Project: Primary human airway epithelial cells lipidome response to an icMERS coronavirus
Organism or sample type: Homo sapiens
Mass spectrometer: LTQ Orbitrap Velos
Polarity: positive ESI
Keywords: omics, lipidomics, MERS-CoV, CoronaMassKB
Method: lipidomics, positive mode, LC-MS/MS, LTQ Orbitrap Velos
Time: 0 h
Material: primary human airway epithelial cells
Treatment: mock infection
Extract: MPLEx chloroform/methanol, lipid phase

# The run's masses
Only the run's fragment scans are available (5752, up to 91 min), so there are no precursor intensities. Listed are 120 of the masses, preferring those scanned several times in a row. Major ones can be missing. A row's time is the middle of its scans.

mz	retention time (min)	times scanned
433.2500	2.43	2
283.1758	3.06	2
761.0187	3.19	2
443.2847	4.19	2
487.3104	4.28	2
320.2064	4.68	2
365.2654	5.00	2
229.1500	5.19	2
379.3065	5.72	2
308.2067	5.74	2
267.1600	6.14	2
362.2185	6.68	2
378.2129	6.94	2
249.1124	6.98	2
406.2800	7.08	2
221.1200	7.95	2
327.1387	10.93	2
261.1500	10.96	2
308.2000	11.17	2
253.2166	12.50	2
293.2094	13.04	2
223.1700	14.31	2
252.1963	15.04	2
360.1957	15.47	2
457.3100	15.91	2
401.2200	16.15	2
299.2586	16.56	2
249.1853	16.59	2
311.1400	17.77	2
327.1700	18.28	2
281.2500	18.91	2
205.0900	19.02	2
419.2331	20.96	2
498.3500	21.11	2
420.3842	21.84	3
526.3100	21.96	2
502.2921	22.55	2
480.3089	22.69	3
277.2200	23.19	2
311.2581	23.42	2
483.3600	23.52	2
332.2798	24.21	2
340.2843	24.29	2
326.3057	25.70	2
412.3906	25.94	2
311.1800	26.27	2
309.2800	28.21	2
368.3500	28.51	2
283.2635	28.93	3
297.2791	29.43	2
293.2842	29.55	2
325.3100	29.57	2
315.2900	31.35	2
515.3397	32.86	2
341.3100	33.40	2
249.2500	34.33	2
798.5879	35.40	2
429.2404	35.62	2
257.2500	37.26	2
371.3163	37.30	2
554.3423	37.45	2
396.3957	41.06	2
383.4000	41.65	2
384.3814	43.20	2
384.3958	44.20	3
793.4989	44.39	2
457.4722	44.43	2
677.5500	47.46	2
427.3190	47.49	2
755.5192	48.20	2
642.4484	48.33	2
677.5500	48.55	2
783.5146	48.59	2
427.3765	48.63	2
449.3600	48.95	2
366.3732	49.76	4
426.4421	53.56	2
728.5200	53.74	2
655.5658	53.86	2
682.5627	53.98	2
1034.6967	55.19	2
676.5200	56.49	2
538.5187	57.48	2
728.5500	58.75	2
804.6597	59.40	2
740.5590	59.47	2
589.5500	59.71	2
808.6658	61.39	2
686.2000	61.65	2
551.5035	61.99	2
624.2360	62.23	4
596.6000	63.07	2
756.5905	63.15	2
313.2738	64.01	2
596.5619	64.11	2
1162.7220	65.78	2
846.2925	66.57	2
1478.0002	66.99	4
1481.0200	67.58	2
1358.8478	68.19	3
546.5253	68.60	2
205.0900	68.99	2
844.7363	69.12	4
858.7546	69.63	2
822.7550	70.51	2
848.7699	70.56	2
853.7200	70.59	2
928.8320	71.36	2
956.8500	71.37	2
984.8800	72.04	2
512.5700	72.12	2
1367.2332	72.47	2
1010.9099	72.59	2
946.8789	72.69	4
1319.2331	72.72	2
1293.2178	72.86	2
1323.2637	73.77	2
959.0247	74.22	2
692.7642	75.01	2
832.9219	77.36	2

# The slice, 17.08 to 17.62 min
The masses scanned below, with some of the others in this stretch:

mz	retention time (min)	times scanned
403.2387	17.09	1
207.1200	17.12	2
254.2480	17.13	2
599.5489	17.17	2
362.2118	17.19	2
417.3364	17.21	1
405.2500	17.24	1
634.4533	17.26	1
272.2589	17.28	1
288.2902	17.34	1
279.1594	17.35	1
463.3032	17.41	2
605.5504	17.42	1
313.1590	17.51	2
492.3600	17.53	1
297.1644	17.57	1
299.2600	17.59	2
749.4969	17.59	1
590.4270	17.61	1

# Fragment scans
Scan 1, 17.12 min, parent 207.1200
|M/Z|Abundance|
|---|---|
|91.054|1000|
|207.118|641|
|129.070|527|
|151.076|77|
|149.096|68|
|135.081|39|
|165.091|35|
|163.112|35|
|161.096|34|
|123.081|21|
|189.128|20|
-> By mass alone: 91.054 C7H7+. Commonly read as 91.054 (benzyl or tropylium), though other structures fit. Tentative formulas, best first: C13H19S+, score 0.22. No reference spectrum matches.

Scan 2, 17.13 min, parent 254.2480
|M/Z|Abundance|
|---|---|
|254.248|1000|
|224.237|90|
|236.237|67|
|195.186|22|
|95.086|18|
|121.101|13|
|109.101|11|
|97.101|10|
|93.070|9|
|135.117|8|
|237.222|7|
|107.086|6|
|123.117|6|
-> Ion formula C16H32NO+; adduct and structure open.
Fragment ions: 254.248 C16H32NO+ precursor | 237.222 C16H29O+ | 236.237 C16H30N+ | 224.237 C15H30N+ | 135.117 C10H15+ | 123.117 C9H15+ | 121.101 C9H13+ | 109.101 C8H13+ | 107.086 C8H11+ | 97.101 C7H13+ | 95.086 C7H11+ | 93.070 C7H9+

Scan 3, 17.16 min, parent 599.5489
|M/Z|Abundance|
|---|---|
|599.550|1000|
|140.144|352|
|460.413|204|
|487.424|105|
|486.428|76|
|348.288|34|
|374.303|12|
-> Ion C35H67N8+, likely [M+H]+ of C35H66N8; structure open.
Structure candidates for C35H66N8 [M+H]+, most likely first: 25% CC(C)(C)CC(C)(C)Nc1nc2nc(n1)N(C1CC(C)(C)NC(C)(C)C1)CCCCCCN2C1CC(C)(C)NC(C)(C)C1 | 6% Cc1nc(NC2CCCCC2)nc(N(CCCCCCN(C)C2CC(C)(C)NC(C)(C)C2)C2CC(C)(C)NC(C)(C)C2)n1 | 69% none of these
Fragment ions: 599.550 C35H67N8+ precursor | 487.424 C27H51N8+ | 486.428 C28H52N7+ | 460.413 C26H50N7+ | 348.288 C18H34N7+ | 140.144 C9H18N+

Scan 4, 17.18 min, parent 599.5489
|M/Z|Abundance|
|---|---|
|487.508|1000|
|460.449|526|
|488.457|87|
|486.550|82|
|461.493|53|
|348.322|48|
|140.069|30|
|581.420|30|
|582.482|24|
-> Ion formula C35H67N8+; adduct and structure open. A better scan would help confirm this.

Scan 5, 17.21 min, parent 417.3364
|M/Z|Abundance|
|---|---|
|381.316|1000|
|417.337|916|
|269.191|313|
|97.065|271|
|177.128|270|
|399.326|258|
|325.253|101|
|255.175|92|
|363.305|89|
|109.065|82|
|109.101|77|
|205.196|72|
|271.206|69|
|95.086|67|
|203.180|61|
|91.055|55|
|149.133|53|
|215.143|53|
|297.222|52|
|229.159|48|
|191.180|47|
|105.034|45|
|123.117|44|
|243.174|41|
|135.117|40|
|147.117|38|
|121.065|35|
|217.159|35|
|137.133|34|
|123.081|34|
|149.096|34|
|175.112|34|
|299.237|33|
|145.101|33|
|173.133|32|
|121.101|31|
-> Ion C27H45O3+, likely [M+H]+ of C27H44O3; structure open. Class: Steroids and steroid derivatives.
Fragment ions: 417.337 C27H45O3+ precursor | 399.326 C27H43O2+ | 381.316 C27H41O+ | 363.305 C27H39+ | 271.206 C19H27O+ | 243.174 C17H23O+ | 229.159 C16H21O+ | 215.143 C15H19O+ | 205.196 C15H25+ | 203.180 C15H23+ | 191.180 C14H23+ | 177.128 C12H17O+ | 149.133 C11H17+ | 123.117 C9H15+ | 109.101 C8H13+ | 109.065 C7H9O+ | 105.034 C7H5O+ | 97.065 C6H9O+ | 95.086 C7H11+ | 91.055 C7H7+

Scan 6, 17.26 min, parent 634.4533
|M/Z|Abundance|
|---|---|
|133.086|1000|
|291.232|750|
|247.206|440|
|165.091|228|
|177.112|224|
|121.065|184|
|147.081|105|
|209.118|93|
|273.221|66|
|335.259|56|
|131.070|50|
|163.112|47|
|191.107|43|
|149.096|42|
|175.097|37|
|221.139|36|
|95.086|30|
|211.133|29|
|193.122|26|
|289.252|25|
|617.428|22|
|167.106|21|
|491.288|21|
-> [M+NH4]+ of C33H60O10: Nonoxynol-9, CCCCCCCCCc1ccc(OCCOCCOCCOCCOCCOCCOCCOCCOCCO)cc1, or an isomer much like it.
Structure candidates for C33H60O10 [M+NH4]+, most likely first: 33% Nonoxynol-9, CCCCCCCCCc1ccc(OCCOCCOCCOCCOCCOCCOCCOCCOCCO)cc1 | 6% CCC(C)CC(C)(CC)c1ccc(OCCOCCOCCOCCOCCOCCOCCOCCOCCO)cc1 | 5% CCC(C)CCC(CC)c1ccc(OCCOCCOCCOCCOCCOCCOCCOCCOCCO)cc1 | 4% CCCCCCC(C)(C)c1ccc(OCCOCCOCCOCCOCCOCCOCCOCCOCCO)cc1 | 52% none of these
Fragment ions: 335.259 C21H35O3+ | 291.232 C19H31O2+ | 273.221 C19H29O+ | 247.206 C17H27O+ | 209.118 C12H17O3+ | 191.107 C12H15O2+ | 177.112 C8H17O4+ | 165.091 C10H13O2+ | 163.112 C11H15O+ | 149.096 C10H13O+ | 147.081 C10H11O+ | 133.086 C6H13O3+ | 131.070 C6H11O3+ | 121.065 C8H9O+

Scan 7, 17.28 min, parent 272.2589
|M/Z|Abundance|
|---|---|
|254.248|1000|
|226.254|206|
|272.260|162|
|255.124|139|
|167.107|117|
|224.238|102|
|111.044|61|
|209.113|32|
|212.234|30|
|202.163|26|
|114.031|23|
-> Ion formula C16H34NO2+; adduct and structure open.
Structure candidates for C16H33NO2 [M+H]+, most likely first: 12% 3-dehydrohexadecasphinganine, CCCCCCCCCCCCCC(=O)C(N)CO | 88% none of these
Fragment ions: 272.260 C16H34NO2+ precursor | 254.248 C16H32NO+ | 226.254 C15H32N+ | 224.238 C15H30N+

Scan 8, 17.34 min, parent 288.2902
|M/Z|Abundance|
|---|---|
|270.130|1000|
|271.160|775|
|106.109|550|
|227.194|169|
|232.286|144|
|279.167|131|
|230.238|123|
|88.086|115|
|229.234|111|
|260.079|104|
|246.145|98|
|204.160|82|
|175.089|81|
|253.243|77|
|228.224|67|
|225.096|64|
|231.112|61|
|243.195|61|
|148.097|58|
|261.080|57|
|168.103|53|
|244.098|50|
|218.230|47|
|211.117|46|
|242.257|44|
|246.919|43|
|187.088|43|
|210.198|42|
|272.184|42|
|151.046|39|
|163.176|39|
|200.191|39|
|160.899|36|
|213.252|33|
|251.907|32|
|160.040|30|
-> Tentative composition C17H38NO2+.

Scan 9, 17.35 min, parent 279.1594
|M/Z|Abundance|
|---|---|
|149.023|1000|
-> Ion C16H23O4+, likely [M+H]+ of C16H22O4; structure open.
Fragment ions: 149.023 C8H5O3+

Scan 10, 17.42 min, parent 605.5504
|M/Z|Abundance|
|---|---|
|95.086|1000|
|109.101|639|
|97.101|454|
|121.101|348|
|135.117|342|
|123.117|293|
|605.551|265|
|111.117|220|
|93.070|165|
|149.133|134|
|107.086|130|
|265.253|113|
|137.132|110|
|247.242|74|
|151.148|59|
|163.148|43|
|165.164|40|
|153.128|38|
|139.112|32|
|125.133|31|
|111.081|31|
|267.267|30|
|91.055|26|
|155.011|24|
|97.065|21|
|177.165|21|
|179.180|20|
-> Ion formula C39H73O4+; adduct and structure open.
Fragment ions: 605.551 C39H73O4+ precursor | 265.253 C18H33O+ | 247.242 C18H31+ | 165.164 C12H21+ | 163.148 C12H19+ | 151.148 C11H19+ | 149.133 C11H17+ | 137.132 C10H17+ | 135.117 C10H15+ | 123.117 C9H15+ | 121.101 C9H13+ | 111.117 C8H15+ | 109.101 C8H13+ | 107.086 C8H11+ | 97.101 C7H13+ | 95.086 C7H11+ | 93.070 C7H9+

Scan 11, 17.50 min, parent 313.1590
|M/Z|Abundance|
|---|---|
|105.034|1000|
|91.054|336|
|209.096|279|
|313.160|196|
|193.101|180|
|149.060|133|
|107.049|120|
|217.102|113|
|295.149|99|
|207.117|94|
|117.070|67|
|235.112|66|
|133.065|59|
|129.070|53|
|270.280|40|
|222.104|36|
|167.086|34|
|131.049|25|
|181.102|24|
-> Ion C23H21O+, likely [M+H]+ of C23H20O; structure open.
Structure candidates for C23H20O [M+H]+, most likely first: 18% 1,3,5-triphenylpent-2-en-1-one, O=C(C=C(CCc1ccccc1)c1ccccc1)c1ccccc1 | 8% 2-benzyl-1,4-diphenylbut-3-en-1-one, O=C(c1ccccc1)C(C=Cc1ccccc1)Cc1ccccc1 | 3% [(2R,3R)-2,3-diphenylcyclobutyl]-phenylmethanone, O=C(c1ccccc1)C1CC(c2ccccc2)C1c1ccccc1 | 71% none of these
Fragment ions: 313.160 C23H21O+ precursor | 295.149 C23H19+ | 235.112 C17H15O+ | 217.102 C17H13+ | 209.096 C15H13O+ | 207.117 C16H15+ | 193.101 C15H13+ | 133.065 C9H9O+ | 129.070 C10H9+ | 117.070 C9H9+ | 107.049 C7H7O+ | 105.034 C7H5O+ | 91.054 C7H7+

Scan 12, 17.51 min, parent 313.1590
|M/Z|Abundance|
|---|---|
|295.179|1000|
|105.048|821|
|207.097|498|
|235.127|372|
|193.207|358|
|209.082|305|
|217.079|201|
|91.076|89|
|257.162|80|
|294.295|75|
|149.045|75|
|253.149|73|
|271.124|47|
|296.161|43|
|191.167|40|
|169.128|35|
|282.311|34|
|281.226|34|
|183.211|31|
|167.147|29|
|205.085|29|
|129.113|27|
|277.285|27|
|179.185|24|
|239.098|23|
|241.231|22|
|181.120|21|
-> Ion formula C23H21O+; adduct and structure open. A better scan would help confirm this. Much of the strong signal is not assigned to this ion.

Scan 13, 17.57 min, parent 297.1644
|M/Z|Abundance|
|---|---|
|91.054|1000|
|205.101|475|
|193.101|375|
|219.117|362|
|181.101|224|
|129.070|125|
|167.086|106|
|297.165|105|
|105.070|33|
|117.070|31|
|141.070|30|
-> Ion formula C23H21+; adduct and structure open.
Fragment ions: 297.165 C23H21+ precursor | 219.117 C17H15+ | 205.101 C16H13+ | 193.101 C15H13+ | 181.101 C14H13+ | 167.086 C13H11+ | 129.070 C10H9+ | 91.054 C7H7+

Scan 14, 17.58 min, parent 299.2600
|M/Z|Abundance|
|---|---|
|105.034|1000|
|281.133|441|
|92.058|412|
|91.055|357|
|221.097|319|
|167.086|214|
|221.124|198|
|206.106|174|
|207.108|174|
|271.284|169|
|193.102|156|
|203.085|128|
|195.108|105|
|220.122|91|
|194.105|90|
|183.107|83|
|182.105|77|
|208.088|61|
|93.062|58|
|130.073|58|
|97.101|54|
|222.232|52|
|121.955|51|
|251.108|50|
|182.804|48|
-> By mass alone: 97.101 C7H13+, 91.055 C7H7+. Commonly read as 91.055 (benzyl or tropylium), though other structures fit. No formula scored well. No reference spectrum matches.

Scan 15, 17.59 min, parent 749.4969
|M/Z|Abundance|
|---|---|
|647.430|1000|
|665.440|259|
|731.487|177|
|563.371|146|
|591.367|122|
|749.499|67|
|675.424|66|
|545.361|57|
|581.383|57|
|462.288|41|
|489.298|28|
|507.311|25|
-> Losses from the precursor: H2O to 731.487. Tentative formulas, best first: C46H69O8+, score 0.72; C41H69N2O10+, score 0.13. Top candidate: [M+H]+ of C46H68O8. Under C46H69O8+: peaks explained: 731.487 C46H67O7+, 675.424 C42H59O7+, 665.440 C41H61O7+, 647.430 C41H59O6+, 591.367 C37H51O6+, 581.383 C36H53O6+, 563.371 C36H51O5+, 545.361 C36H49O4+. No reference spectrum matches.

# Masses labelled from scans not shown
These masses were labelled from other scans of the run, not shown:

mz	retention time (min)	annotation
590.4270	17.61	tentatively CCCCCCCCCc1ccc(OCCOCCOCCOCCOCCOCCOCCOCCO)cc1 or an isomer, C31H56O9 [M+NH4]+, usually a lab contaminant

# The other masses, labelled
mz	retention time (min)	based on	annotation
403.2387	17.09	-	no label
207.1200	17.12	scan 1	no label
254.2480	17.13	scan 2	C16H32NO+
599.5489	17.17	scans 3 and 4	probably C35H66N8 [M+H]+
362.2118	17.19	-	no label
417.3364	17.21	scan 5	probably C27H44O3 [M+H]+
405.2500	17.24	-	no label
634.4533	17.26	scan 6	Nonoxynol-9 or an isomer, C33H60O10 [M+NH4]+, usually a lab contaminant
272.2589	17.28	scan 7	C16H34NO2+
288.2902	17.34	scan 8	tentatively C17H38NO2+
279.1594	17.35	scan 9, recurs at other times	probably C16H22O4 [M+H]+ (perhaps background, or a peak's tail)
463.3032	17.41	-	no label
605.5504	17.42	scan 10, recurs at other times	C39H73O4+ (perhaps background, or a peak's tail)
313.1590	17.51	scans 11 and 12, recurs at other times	probably C23H20O [M+H]+ (perhaps background, or a peak's tail)
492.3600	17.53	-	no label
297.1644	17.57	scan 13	C23H21+
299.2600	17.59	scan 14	no label
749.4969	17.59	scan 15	no label